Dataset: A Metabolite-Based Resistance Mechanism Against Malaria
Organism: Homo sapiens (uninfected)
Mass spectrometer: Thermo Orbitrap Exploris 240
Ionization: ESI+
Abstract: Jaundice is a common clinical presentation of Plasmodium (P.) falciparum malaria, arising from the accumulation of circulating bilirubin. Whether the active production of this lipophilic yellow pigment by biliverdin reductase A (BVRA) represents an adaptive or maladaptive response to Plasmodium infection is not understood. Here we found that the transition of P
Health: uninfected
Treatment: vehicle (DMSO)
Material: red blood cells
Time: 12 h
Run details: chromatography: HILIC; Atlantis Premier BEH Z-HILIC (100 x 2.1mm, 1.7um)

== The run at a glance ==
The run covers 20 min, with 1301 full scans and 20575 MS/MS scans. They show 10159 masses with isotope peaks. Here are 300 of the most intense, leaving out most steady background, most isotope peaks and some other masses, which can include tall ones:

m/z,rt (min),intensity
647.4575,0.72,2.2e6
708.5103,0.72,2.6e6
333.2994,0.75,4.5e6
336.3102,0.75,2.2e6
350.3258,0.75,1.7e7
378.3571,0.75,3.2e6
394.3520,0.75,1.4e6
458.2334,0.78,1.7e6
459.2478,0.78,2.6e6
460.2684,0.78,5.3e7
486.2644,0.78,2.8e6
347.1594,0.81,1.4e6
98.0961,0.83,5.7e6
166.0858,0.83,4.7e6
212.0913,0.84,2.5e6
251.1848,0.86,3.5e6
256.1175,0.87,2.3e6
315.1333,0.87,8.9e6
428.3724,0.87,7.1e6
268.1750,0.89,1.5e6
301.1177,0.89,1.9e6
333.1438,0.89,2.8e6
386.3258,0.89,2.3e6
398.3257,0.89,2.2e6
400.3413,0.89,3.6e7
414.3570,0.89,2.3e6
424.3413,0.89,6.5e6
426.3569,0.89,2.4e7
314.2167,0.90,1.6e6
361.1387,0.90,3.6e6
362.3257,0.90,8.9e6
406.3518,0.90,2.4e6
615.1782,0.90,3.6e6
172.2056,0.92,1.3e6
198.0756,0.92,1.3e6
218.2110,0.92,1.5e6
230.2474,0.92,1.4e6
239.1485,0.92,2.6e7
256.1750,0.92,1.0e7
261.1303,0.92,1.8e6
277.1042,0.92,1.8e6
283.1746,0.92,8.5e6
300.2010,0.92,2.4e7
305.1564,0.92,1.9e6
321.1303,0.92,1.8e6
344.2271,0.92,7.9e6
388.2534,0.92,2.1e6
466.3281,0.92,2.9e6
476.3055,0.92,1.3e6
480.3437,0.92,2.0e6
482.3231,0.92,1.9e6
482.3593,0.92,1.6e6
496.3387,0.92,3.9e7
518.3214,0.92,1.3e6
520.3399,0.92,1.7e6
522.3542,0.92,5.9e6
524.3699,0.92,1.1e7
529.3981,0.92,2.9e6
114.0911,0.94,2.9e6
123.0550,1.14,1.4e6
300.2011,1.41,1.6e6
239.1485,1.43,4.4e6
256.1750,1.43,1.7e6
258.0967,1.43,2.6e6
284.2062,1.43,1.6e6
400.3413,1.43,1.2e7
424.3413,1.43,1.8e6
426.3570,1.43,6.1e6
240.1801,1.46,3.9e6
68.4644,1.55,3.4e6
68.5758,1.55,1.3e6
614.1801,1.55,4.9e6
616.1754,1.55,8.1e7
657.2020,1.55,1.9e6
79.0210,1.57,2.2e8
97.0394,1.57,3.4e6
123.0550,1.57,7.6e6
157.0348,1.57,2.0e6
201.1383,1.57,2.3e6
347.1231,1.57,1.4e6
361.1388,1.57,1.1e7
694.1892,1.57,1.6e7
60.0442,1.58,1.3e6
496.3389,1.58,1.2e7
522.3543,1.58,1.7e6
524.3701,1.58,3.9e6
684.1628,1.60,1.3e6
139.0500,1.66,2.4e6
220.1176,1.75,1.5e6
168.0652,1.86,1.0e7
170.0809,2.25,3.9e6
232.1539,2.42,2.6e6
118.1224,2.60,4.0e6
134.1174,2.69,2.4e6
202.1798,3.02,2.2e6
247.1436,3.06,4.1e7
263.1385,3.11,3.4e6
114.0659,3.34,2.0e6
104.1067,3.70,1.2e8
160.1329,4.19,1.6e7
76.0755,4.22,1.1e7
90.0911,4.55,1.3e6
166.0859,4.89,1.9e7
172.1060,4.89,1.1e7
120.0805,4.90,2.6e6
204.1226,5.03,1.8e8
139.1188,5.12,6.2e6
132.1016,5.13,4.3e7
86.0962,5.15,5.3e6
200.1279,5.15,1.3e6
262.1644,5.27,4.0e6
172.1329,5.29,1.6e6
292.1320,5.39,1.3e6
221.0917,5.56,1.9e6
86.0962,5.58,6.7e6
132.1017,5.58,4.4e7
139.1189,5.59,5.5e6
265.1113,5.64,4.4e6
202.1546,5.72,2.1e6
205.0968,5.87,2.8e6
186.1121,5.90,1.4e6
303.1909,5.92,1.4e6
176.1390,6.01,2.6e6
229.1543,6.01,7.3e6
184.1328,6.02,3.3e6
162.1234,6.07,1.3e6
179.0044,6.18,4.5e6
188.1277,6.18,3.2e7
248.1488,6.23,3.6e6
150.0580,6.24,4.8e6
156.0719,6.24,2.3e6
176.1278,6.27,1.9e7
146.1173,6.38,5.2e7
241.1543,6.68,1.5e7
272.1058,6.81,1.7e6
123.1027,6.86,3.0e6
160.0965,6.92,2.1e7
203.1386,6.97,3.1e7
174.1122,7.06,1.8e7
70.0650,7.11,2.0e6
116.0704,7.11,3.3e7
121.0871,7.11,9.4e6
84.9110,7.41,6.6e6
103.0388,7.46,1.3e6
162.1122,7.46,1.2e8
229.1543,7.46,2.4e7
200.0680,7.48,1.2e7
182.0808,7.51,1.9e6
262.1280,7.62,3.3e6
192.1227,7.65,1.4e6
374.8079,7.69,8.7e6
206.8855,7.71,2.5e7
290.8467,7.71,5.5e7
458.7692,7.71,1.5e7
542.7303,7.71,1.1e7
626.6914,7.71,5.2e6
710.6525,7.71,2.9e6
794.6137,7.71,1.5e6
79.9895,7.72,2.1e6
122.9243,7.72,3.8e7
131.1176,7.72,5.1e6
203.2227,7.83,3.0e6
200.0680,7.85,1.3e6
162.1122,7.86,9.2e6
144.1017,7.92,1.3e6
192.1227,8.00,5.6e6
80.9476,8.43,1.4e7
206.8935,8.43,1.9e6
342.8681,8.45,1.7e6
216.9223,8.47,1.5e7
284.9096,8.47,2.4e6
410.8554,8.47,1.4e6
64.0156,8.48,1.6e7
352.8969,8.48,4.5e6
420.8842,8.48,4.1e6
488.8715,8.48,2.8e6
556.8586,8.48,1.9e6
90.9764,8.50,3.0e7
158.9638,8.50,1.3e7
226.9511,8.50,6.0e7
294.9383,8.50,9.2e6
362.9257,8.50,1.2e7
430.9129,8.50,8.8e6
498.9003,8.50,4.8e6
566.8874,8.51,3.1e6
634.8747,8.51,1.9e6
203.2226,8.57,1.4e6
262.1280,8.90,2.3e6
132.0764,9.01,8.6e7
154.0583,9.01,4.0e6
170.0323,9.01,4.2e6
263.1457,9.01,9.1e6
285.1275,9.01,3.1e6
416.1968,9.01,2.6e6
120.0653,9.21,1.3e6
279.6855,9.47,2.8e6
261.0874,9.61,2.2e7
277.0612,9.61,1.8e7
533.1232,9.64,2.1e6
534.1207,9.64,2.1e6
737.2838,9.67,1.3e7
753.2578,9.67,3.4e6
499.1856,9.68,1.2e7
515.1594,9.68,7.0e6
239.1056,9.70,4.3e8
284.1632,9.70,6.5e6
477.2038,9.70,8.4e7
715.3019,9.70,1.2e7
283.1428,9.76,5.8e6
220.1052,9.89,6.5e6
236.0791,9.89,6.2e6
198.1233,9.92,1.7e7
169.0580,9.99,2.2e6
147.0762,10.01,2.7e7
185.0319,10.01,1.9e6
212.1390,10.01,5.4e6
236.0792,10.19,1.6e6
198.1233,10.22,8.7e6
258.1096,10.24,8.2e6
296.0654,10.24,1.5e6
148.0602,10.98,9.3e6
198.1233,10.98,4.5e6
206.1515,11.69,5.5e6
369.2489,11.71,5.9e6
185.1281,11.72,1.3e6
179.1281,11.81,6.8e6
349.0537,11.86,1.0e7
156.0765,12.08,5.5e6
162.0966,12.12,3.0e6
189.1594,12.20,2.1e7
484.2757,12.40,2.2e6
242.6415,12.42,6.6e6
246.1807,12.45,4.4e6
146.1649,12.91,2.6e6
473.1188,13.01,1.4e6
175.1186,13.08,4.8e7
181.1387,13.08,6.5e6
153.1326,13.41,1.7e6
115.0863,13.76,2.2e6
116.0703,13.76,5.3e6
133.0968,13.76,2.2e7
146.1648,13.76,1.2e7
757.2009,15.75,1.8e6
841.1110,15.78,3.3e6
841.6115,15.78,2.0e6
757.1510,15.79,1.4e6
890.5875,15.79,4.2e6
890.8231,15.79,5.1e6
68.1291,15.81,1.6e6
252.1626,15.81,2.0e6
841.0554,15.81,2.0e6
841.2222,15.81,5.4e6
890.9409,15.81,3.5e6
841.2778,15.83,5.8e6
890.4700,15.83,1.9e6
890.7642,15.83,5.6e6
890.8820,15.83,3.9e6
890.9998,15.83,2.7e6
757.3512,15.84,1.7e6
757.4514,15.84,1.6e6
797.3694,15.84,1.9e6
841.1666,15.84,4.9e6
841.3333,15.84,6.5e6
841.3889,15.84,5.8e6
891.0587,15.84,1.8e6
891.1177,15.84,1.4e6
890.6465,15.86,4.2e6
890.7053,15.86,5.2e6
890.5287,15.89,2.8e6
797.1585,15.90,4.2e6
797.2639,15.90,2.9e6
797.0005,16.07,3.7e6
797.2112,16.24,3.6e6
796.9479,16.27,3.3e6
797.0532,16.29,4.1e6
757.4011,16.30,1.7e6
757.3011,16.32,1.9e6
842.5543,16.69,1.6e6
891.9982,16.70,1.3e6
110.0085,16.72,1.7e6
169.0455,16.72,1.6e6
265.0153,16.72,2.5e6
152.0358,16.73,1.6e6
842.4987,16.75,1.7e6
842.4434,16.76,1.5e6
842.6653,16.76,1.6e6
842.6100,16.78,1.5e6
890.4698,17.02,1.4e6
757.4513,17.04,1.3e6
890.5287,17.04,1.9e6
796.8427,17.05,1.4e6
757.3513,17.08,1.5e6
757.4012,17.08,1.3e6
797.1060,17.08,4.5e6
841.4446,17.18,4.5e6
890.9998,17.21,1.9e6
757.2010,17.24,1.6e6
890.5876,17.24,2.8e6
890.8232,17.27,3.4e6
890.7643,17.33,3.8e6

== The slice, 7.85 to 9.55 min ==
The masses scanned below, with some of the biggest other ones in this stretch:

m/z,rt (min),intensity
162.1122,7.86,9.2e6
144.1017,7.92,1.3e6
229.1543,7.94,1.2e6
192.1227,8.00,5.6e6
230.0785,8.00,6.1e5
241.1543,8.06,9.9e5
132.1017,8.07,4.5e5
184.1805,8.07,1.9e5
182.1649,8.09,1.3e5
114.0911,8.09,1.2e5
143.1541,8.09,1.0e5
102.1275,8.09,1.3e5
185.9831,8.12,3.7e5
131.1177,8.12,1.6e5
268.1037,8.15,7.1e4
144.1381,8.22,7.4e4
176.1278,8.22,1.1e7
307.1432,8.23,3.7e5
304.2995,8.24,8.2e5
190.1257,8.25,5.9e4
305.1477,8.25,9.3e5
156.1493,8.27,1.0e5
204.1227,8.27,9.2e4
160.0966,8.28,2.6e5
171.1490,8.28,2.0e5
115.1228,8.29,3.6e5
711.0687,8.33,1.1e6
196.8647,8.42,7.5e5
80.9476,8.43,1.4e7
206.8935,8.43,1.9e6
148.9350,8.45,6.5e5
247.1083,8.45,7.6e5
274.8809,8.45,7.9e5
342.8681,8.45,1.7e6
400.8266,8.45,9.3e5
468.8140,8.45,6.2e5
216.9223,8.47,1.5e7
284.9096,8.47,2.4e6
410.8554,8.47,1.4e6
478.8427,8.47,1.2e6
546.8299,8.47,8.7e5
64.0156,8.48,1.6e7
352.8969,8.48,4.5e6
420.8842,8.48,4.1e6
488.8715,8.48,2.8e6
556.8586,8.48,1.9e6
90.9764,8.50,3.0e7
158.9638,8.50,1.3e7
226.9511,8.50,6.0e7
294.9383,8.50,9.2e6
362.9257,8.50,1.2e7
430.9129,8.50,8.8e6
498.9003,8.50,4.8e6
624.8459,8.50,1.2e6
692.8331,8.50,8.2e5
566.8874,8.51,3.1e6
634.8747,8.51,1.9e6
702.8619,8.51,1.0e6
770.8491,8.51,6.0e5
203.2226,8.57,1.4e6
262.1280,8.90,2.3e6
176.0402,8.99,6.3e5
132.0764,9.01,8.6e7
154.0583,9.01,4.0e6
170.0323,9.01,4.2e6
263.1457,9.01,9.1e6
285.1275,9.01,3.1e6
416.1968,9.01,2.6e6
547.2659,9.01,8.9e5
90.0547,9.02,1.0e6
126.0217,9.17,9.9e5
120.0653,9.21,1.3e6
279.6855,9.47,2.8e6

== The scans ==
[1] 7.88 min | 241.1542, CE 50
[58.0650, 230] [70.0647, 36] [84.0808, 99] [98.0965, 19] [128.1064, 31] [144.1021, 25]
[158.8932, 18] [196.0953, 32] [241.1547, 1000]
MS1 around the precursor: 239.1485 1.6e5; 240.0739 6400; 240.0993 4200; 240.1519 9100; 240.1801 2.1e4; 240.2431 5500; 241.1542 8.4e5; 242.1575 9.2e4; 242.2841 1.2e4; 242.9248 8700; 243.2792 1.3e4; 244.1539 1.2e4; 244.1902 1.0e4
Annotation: Ion formula C12H21N2O3+; adduct and structure open.
Peak formulas, by exact mass: 58.0650 C3H8N+ | 70.0647 C4H8N+ | 84.0808 C5H10N+ | 98.0965 C6H12N+ | 128.1064 C7H14NO+ | 144.1021 C7H14NO2+ loss of C5H7NO | 241.1547 C12H21N2O3+ (precursor)

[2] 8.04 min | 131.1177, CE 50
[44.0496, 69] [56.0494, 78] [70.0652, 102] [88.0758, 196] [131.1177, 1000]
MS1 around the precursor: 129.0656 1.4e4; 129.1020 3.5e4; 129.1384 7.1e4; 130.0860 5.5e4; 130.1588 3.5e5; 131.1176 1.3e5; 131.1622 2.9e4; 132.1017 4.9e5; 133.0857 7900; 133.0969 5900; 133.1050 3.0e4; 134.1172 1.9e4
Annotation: C6H15N2O+; most likely C6H14N2O as [M+H]+. No structure assigned.
Ranked candidates for C6H14N2O [M+H]+: 1-Piperazineethanol, OCCN1CCNCC1 (0.10) | other (0.90)
Peak formulas, by exact mass: 44.0496 C2H6N+ loss of C4H9NO | 56.0494 C3H6N+ loss of C3H9NO | 70.0652 C4H8N+ loss of C2H7NO | 88.0758 C4H10NO+ loss of C2H5N | 131.1177 C6H15N2O+ (precursor)

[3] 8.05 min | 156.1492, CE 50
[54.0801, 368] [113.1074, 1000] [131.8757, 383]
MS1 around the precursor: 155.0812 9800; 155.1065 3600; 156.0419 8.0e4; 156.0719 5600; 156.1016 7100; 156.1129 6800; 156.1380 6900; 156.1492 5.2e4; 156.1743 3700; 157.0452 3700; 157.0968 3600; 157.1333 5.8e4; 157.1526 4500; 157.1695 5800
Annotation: C8H18N3+; most likely C8H17N3 as [M+H]+. No structure assigned. The spectrum may be mixed.
Peak formulas, by exact mass: 113.1074 C6H13N2+ loss of C2H5N

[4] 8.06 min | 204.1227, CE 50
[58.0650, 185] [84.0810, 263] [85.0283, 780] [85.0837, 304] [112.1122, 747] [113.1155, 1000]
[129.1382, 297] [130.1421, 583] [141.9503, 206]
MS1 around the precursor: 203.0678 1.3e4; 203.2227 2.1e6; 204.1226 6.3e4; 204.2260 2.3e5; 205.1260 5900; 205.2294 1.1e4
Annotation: Ion formula C9H18NO4+; adduct and structure open. Much of the strong signal is not assigned to this ion. The spectrum may be mixed.

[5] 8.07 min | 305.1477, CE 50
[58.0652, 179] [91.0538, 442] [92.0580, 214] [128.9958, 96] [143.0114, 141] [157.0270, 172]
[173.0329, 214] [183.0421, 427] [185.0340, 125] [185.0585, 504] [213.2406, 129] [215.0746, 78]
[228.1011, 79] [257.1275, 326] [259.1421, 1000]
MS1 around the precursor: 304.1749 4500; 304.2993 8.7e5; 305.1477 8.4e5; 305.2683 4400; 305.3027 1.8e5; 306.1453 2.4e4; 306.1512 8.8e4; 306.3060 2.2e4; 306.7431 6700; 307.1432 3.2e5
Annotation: Mass differences fit CH2O2 to 259.1421. By mass alone: 91.0538 C7H7+, 58.0652 C3H8N+. Often a marker: 91.0538 (benzyl or tropylium); isomers are possible. No confident formula. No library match.

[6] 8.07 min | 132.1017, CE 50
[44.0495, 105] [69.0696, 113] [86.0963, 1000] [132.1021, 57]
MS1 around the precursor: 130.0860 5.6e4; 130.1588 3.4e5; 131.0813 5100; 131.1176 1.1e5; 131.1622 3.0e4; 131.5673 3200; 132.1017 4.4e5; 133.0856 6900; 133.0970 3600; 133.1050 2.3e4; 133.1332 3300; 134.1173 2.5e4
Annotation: Likely Leucine, CC(C)CC(N)C(=O)O or a close isomer (C6H13NO2, [M+H]+). Class: Carboxylic acids and derivatives.
Peak formulas, by exact mass: 44.0495 C2H6N+ loss of C4H8O2 | 69.0696 C5H9+ loss of CH5NO2 | 86.0963 C5H12N+ loss of CH2O2 | 132.1021 C6H14NO2+ (precursor)

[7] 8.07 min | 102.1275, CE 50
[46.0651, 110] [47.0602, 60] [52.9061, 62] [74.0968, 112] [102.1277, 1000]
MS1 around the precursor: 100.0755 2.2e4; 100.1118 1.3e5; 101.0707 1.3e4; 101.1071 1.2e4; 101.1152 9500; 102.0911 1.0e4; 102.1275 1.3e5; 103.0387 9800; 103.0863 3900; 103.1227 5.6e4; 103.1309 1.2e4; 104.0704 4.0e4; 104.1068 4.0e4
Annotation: [M+H]+ of C6H15N; best candidate, uncertain: Triethylamine, CCN(CC)CC. Class: Organonitrogen compounds.
Ranked candidates for C6H15N [M+H]+: Triethylamine, CCN(CC)CC (0.51) | hexylamine, CCCCCCN (0.07) | other (0.42)
Peak formulas, by exact mass: 46.0651 C2H8N+ loss of C4H8 | 74.0968 C4H12N+ loss of C2H4 | 102.1277 C6H16N+ (precursor)

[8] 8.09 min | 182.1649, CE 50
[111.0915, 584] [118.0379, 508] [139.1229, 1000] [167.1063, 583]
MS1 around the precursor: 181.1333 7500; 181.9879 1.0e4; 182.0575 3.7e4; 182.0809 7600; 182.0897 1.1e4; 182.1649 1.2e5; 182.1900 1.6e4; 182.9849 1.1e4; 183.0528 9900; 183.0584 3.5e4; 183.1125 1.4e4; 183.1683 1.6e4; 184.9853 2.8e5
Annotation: C10H20N3+; most likely C10H19N3 as [M+H]+. No structure assigned.
Peak formulas, by exact mass: 111.0915 C6H11N2+ loss of C4H9N | 139.1229 C8H15N2+ loss of C2H5N

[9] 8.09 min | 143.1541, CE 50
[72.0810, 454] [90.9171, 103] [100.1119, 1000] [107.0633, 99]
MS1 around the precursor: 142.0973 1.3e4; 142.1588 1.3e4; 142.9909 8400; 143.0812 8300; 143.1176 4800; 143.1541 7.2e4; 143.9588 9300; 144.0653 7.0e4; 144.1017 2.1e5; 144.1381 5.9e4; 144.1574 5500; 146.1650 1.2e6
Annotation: C8H19N2+; most likely C8H18N2 as [M+H]+. No structure assigned.
Peak formulas, by exact mass: 72.0810 C4H10N+ loss of C4H9N | 100.1119 C6H14N+ loss of C2H5N

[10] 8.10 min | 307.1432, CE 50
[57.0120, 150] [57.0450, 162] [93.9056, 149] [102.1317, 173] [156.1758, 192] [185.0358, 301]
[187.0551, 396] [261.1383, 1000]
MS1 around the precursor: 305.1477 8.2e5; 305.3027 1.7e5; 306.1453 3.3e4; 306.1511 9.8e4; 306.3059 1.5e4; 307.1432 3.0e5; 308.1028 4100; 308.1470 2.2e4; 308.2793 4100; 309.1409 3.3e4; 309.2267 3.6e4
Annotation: Mass differences fit CH2O2 to 261.1383. By mass alone: 57.0450 C2H5N2+. No confident formula. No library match.

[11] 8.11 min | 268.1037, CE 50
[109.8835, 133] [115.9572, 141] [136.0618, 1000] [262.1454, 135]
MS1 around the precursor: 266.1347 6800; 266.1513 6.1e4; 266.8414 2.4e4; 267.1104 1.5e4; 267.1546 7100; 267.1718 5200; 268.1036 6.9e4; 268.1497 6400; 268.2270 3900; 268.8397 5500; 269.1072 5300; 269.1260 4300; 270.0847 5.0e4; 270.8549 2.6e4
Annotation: Tentative composition C10H14N5O4+.
Ranked candidates for C10H13N5O4 [M+H]+: 2-(hydroxymethyl)-5-(2-imino-1H-purin-9-yl)oxolane-3,4-diol, N=c1nc2c(c[nH]1)ncn2C1OC(CO)C(O)C1O (0.15) | Adenosine, Nc1ncnc2c1ncn2C1OC(CO)C(O)C1O (0.04) | 2-(6-aminopurin-9-yl)oxane-3,4,5-triol, Nc1ncnc2c1ncn2C1OCC(O)C(O)C1O (0.04) | other (0.77)
Peak formulas, by exact mass: 136.0618 C5H6N5+

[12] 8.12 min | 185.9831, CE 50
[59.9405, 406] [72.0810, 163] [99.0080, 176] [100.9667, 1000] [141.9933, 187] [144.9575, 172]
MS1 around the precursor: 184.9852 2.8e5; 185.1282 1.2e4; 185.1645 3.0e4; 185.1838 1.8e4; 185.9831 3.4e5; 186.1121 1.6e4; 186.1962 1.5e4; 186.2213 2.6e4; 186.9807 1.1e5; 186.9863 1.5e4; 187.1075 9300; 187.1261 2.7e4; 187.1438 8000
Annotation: Likely inorganic or metal-containing ion.

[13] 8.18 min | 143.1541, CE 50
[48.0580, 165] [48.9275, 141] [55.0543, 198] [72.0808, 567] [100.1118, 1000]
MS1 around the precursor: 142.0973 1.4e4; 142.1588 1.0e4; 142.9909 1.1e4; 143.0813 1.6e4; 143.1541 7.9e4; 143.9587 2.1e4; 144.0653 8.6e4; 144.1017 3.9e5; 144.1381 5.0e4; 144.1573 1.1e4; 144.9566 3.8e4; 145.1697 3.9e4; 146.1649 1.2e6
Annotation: Ion formula C8H19N2+; adduct and structure open.
Peak formulas, by exact mass: 55.0543 C4H7+ loss of C4H12N2 | 72.0808 C4H10N+ loss of C4H9N | 100.1118 C6H14N+ loss of C2H5N

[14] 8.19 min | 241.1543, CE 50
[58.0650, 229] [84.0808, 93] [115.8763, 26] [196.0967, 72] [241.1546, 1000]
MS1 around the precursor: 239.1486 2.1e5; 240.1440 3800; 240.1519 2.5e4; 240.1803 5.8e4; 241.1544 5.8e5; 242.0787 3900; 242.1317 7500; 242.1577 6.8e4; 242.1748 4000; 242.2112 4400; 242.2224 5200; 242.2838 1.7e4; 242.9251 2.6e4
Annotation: Ion formula C12H21N2O3+; adduct and structure open.
Peak formulas, by exact mass: 58.0650 C3H8N+ | 84.0808 C5H10N+ | 196.0967 C10H14NO3+ loss of C2H7N | 241.1546 C12H21N2O3+ (precursor)

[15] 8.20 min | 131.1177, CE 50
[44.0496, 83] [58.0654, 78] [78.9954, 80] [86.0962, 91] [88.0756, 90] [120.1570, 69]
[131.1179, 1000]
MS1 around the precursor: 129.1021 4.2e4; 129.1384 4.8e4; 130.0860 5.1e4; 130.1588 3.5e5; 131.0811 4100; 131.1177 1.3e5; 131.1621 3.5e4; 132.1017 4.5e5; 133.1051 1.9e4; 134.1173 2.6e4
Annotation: Ion formula C6H15N2O+; adduct and structure open.
Ranked candidates for C6H14N2O [M+H]+: isoleucinamide, CCC(C)C(N)C(N)=O (0.14) | other (0.86)
Peak formulas, by exact mass: 44.0496 C2H6N+ loss of C4H9NO | 58.0654 C3H8N+ loss of C3H7NO | 86.0962 C5H12N+ loss of CH3NO | 88.0756 C4H10NO+ loss of C2H5N | 131.1179 C6H15N2O+ (precursor)

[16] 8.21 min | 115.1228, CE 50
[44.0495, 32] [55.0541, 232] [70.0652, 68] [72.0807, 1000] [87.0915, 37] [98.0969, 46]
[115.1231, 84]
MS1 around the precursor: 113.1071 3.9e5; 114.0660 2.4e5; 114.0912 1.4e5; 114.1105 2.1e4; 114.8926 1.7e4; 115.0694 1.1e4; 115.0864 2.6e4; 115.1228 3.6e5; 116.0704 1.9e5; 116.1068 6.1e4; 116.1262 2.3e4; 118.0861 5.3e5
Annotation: C6H15N2+; most likely C6H14N2 as [M+H]+. No structure assigned.
Ranked candidates for C6H14N2 [M+H]+: 2,4,5-trimethylimidazolidine, CC1NC(C)C(C)N1 (0.05) | 2-methyl-1,3-diazepane, CC1NCCCCN1 (0.04) | N'-ethenylbutane-1,4-diamine, C=CNCCCCN (0.04) | 2-(aziridin-1-yl)-2-methylpropan-1-amine, CC(C)(CN)N1CC1 (0.03) | other (0.84)
Peak formulas, by exact mass: 55.0541 C4H7+ loss of C2H8N2 | 70.0652 C4H8N+ loss of C2H7N | 72.0807 C4H10N+ loss of C2H5N | 98.0969 C6H12N+ loss of NH3 | 115.1231 C6H15N2+ (precursor)

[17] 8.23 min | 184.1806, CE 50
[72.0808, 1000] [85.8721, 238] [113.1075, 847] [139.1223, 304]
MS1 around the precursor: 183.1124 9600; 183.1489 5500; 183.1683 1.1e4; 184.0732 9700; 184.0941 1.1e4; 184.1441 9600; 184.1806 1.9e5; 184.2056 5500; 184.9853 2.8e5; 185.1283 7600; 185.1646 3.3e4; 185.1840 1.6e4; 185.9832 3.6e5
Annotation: Ion formula C10H22N3+; adduct and structure open.
Peak formulas, by exact mass: 72.0808 C4H10N+ | 113.1075 C6H13N2+ loss of C4H9N | 139.1223 C8H15N2+ loss of C2H7N

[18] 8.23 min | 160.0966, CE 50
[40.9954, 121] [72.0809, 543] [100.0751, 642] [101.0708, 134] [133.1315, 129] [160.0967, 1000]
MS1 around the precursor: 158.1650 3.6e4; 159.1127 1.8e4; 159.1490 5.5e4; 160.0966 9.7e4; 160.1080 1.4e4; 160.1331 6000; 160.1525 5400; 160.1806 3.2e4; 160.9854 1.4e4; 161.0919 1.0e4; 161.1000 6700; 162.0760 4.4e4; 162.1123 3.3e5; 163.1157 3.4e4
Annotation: Ion formula C7H14NO3+; adduct and structure open. Class: Carboxylic acids and derivatives.
Ranked candidates for C7H13NO3 [M+H]+: 3-morpholin-4-ylpropanoic acid, O=C(O)CCN1CCOCC1 (0.10) | (1-amino-2-methyl-1-oxobutan-2-yl) acetate, CCC(C)(OC(C)=O)C(N)=O (0.03) | other (0.87)
Peak formulas, by exact mass: 72.0809 C4H10N+ loss of C3H4O3 | 100.0751 C5H10NO+ loss of C2H4O2 | 160.0967 C7H14NO3+ (precursor)

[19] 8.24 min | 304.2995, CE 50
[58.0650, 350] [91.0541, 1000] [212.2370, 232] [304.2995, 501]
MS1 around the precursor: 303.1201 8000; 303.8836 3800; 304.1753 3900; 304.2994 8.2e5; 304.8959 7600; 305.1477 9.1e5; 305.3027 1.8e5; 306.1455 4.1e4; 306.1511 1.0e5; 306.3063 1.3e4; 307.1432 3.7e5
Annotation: Benzododecinium, CCCCCCCCCCCC[N+](C)(C)Cc1ccccc1 or a close isomer (C21H38N, [M]+). Class: Benzene and substituted derivatives.
Peak formulas, by exact mass: 58.0650 C3H8N+ | 91.0541 C7H7+ | 212.2370 C14H30N+ loss of C7H8 | 304.2995 C21H38N+ (precursor)

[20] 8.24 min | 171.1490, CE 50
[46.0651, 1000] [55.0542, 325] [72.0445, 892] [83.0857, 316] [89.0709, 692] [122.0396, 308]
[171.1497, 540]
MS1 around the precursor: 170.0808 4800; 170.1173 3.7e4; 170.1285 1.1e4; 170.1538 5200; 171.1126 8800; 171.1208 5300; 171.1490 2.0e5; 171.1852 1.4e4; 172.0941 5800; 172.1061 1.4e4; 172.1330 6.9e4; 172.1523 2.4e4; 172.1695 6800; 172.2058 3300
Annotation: 3-Cyclohexyl-1,1-dimethylurea, CN(C)C(=O)NC1CCCCC1; C9H18N2O, [M+H]+. No standard was run. Class: Organic carbonic acids and derivatives.
Ranked candidates for C9H18N2O [M+H]+: 3-Cyclohexyl-1,1-dimethylurea, CN(C)C(=O)NC1CCCCC1 (0.92) | other (0.08)
Peak formulas, by exact mass: 46.0651 C2H8N+ | 55.0542 C4H7+ | 72.0445 C3H6NO+ loss of C6H13N | 83.0857 C6H11+ (piece *C1CCCCC1) | 89.0709 C3H9N2O+ loss of C6H10 | 171.1497 C9H19N2O+ (precursor)

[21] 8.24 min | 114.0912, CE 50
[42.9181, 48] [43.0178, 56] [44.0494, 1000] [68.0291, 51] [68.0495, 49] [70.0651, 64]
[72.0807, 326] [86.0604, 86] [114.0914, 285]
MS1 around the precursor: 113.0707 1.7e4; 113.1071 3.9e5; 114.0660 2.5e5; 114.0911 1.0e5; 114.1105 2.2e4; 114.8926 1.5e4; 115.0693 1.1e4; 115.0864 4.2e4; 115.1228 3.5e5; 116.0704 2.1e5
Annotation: Ion formula C6H12NO+; adduct and structure open.
Peak formulas, by exact mass: 43.0178 C2H3O+ loss of C4H9N | 44.0494 C2H6N+ loss of C4H6O | 68.0495 C4H6N+ loss of C2H6O | 70.0651 C4H8N+ loss of C2H4O | 72.0807 C4H10N+ loss of C2H2O | 86.0604 C4H8NO+ loss of C2H4 | 114.0914 C6H12NO+ (precursor)

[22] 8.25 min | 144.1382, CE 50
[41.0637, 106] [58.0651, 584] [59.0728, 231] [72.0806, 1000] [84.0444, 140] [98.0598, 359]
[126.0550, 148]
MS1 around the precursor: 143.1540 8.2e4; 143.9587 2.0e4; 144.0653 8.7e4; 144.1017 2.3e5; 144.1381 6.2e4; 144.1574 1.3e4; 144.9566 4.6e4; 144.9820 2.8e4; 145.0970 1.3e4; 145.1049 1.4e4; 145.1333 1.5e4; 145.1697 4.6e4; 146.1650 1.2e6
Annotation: Ion formula C8H18NO+; adduct and structure open.
Ranked candidates for C8H18NO [M]+: Butyro-betaine, CCCC(=O)C[N+](C)(C)C (0.07) | CC(=O)C(C)C[N+](C)(C)C (in silico) (0.03) | CCC(=O)C(C)[N+](C)(C)C (in silico) (0.03) | other (0.87)
Peak formulas, by exact mass: 58.0651 C3H8N+ loss of C5H10O | 72.0806 C4H10N+ loss of C4H8O

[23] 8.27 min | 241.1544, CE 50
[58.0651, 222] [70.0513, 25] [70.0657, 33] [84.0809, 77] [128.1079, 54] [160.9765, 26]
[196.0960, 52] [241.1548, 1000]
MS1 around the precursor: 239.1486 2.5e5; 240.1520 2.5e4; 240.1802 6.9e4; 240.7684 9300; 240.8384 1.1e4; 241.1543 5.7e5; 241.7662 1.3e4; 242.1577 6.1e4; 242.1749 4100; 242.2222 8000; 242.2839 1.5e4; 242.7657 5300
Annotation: Ion formula C12H21N2O3+; adduct and structure open.
Peak formulas, by exact mass: 58.0651 C3H8N+ | 70.0657 C4H8N+ | 84.0809 C5H10N+ | 196.0960 C10H14NO3+ loss of C2H7N | 241.1548 C12H21N2O3+ (precursor)

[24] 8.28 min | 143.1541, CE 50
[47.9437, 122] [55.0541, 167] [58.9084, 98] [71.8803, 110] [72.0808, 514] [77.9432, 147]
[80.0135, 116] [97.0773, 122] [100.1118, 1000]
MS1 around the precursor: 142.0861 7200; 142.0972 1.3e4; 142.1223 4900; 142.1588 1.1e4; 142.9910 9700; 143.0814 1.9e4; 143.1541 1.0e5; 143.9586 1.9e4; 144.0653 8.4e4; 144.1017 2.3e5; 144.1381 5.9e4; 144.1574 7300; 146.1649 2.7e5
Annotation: Ion formula C8H19N2+; adduct and structure open.
Peak formulas, by exact mass: 55.0541 C4H7+ loss of C4H12N2 | 72.0808 C4H10N+ loss of C4H9N | 100.1118 C6H14N+ loss of C2H5N

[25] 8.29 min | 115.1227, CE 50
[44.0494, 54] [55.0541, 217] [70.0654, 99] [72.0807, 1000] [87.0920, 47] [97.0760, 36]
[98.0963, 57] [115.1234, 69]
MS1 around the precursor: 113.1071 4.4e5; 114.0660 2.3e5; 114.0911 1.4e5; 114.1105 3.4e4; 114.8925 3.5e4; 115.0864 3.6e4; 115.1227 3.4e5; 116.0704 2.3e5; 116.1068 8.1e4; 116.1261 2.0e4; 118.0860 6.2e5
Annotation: C6H15N2+; most likely C6H14N2 as [M+H]+. No structure assigned.
Ranked candidates for C6H14N2 [M+H]+: 2,4,5-trimethylimidazolidine, CC1NC(C)C(C)N1 (0.05) | 2-methyl-1,3-diazepane, CC1NCCCCN1 (0.04) | N'-ethenylbutane-1,4-diamine, C=CNCCCCN (0.04) | 2-(aziridin-1-yl)-2-methylpropan-1-amine, CC(C)(CN)N1CC1 (0.03) | other (0.84)
Peak formulas, by exact mass: 44.0494 C2H6N+ loss of C4H9N | 55.0541 C4H7+ loss of C2H8N2 | 70.0654 C4H8N+ loss of C2H7N | 72.0807 C4H10N+ loss of C2H5N | 87.0920 C4H11N2+ loss of C2H4 | 98.0963 C6H12N+ loss of NH3 | 115.1234 C6H15N2+ (precursor)

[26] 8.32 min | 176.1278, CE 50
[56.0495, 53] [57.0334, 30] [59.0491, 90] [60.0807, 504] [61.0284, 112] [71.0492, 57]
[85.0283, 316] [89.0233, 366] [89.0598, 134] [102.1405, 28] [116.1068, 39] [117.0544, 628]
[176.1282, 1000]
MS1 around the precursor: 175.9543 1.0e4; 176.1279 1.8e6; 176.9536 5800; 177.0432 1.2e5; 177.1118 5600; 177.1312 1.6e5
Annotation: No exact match. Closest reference: Carnitine, C[N+](C)(C)CC(O)CC(=O)O ([M]+ 162.1125), shifted by +14.0157 (+CH2). That gives C8H18NO3+. Treat the relationship as a lead only.
Peak formulas, by exact mass: 56.0495 C3H6N+ | 57.0334 C3H5O+ | 59.0491 C3H7O+ | 60.0807 C3H10N+ | 71.0492 C4H7O+ | 85.0283 C4H5O2+ | 116.1068 C6H14NO+ loss of C2H4O2 | 117.0544 C5H9O3+ loss of C3H9N | 176.1282 C8H18NO3+ (precursor)

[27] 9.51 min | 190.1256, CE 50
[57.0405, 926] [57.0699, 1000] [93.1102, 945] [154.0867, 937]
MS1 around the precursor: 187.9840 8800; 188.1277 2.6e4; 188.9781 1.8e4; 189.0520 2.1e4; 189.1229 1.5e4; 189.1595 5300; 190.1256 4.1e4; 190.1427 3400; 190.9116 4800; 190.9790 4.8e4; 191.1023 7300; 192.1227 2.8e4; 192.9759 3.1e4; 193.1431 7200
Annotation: Ion formula C9H20NOS+; adduct and structure open. Much of the strong signal is not assigned to this ion.

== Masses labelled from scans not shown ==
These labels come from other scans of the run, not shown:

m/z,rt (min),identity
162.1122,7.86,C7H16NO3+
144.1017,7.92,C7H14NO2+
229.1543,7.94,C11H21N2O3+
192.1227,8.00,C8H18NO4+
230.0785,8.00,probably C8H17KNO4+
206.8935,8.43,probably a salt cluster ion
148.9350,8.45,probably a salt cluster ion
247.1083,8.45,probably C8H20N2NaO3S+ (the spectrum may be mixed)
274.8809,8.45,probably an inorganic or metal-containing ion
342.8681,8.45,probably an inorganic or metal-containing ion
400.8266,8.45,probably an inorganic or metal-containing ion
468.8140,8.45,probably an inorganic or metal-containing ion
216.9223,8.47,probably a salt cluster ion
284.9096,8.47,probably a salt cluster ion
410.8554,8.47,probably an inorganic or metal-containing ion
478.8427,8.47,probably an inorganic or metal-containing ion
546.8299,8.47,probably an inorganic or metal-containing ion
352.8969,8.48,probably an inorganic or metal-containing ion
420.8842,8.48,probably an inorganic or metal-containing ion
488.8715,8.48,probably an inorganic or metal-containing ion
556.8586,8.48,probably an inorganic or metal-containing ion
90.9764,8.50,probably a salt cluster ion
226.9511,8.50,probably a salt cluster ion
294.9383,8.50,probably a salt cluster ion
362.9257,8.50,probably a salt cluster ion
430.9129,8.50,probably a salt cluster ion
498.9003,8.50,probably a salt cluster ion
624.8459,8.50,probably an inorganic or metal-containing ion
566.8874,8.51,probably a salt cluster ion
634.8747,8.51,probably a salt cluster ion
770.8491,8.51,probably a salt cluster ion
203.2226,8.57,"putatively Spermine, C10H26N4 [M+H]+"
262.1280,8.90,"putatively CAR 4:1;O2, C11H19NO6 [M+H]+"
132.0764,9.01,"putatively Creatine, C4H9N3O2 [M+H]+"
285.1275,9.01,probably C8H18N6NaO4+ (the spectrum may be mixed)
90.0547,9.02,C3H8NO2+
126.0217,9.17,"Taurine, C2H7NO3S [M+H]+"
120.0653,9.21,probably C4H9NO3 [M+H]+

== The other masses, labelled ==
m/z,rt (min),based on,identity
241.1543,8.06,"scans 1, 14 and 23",C12H21N2O3+
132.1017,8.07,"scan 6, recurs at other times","likely Leucine or an isomer, C6H13NO2 [M+H]+ (perhaps background, or a peak's tail)"
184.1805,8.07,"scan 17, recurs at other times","C10H22N3+ (perhaps background, or a peak's tail)"
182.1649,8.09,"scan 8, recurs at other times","probably C10H19N3 [M+H]+ (perhaps background, or a peak's tail)"
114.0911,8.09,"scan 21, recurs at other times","C6H12NO+ (perhaps background, or a peak's tail)"
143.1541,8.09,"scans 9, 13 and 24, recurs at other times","probably C8H18N2 [M+H]+ (perhaps background, or a peak's tail)"
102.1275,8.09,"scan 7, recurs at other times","tentatively Triethylamine, C6H15N [M+H]+, usually a lab contaminant (perhaps background, or a peak's tail)"
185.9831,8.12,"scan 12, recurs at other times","probably an inorganic or metal-containing ion (perhaps background, or a peak's tail)"
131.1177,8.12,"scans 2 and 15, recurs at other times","probably C6H14N2O [M+H]+ (perhaps background, or a peak's tail)"
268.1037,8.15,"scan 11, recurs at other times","tentatively C10H14N5O4+ (perhaps background, or a peak's tail)"
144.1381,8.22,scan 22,C8H18NO+
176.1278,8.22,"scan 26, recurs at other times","C8H18NO3+ (perhaps background, or a peak's tail)"
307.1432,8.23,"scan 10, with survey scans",probably an isotope peak of 305.1477
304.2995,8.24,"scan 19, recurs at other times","Benzododecinium or an isomer, C21H38N [M]+, usually a lab contaminant (perhaps background, or a peak's tail)"
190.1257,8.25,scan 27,probably C9H20NOS+ (the spectrum may be mixed)
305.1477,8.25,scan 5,not assigned
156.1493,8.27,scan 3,probably C8H17N3 [M+H]+ (the spectrum may be mixed)
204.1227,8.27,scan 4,probably C9H18NO4+ (the spectrum may be mixed)
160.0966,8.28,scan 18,C7H14NO3+
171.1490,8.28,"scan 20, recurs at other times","3-Cyclohexyl-1,1-dimethylurea, C9H18N2O [M+H]+ (perhaps background, or a peak's tail)"
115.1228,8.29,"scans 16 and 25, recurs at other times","probably C6H14N2 [M+H]+ (perhaps background, or a peak's tail)"
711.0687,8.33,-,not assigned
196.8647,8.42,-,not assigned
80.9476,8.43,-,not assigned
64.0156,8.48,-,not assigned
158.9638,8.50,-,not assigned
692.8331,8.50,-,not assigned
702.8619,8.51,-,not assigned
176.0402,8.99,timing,probably [M+2Na-H]+ of the molecule that gives 132.0764 (putatively Creatine)
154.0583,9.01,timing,probably [M+Na]+ of the molecule that gives 132.0764 (putatively Creatine)
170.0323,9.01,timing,probably [M+K]+ of the molecule that gives 132.0764 (putatively Creatine)
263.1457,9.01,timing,probably [2M+H]+ of the molecule that gives 132.0764 (putatively Creatine)
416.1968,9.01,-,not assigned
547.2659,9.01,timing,probably [2M+Na]+ of the molecule that gives 285.1275 (C8H18N6O4)
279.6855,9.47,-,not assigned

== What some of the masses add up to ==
- At 9.01 min, 5 masses probably come from one molecule, putatively Creatine (C4H9N3O2): 132.0764 [M+H]+, 154.0583 [M+Na]+, 170.0323 [M+K]+, 176.0402 [M+2Na-H]+ and 263.1457 [2M+H]+.
- At 9.01 min, 2 masses probably come from one molecule, C8H18N6O4: 285.1275 [M+Na]+ and 547.2659 [2M+Na]+.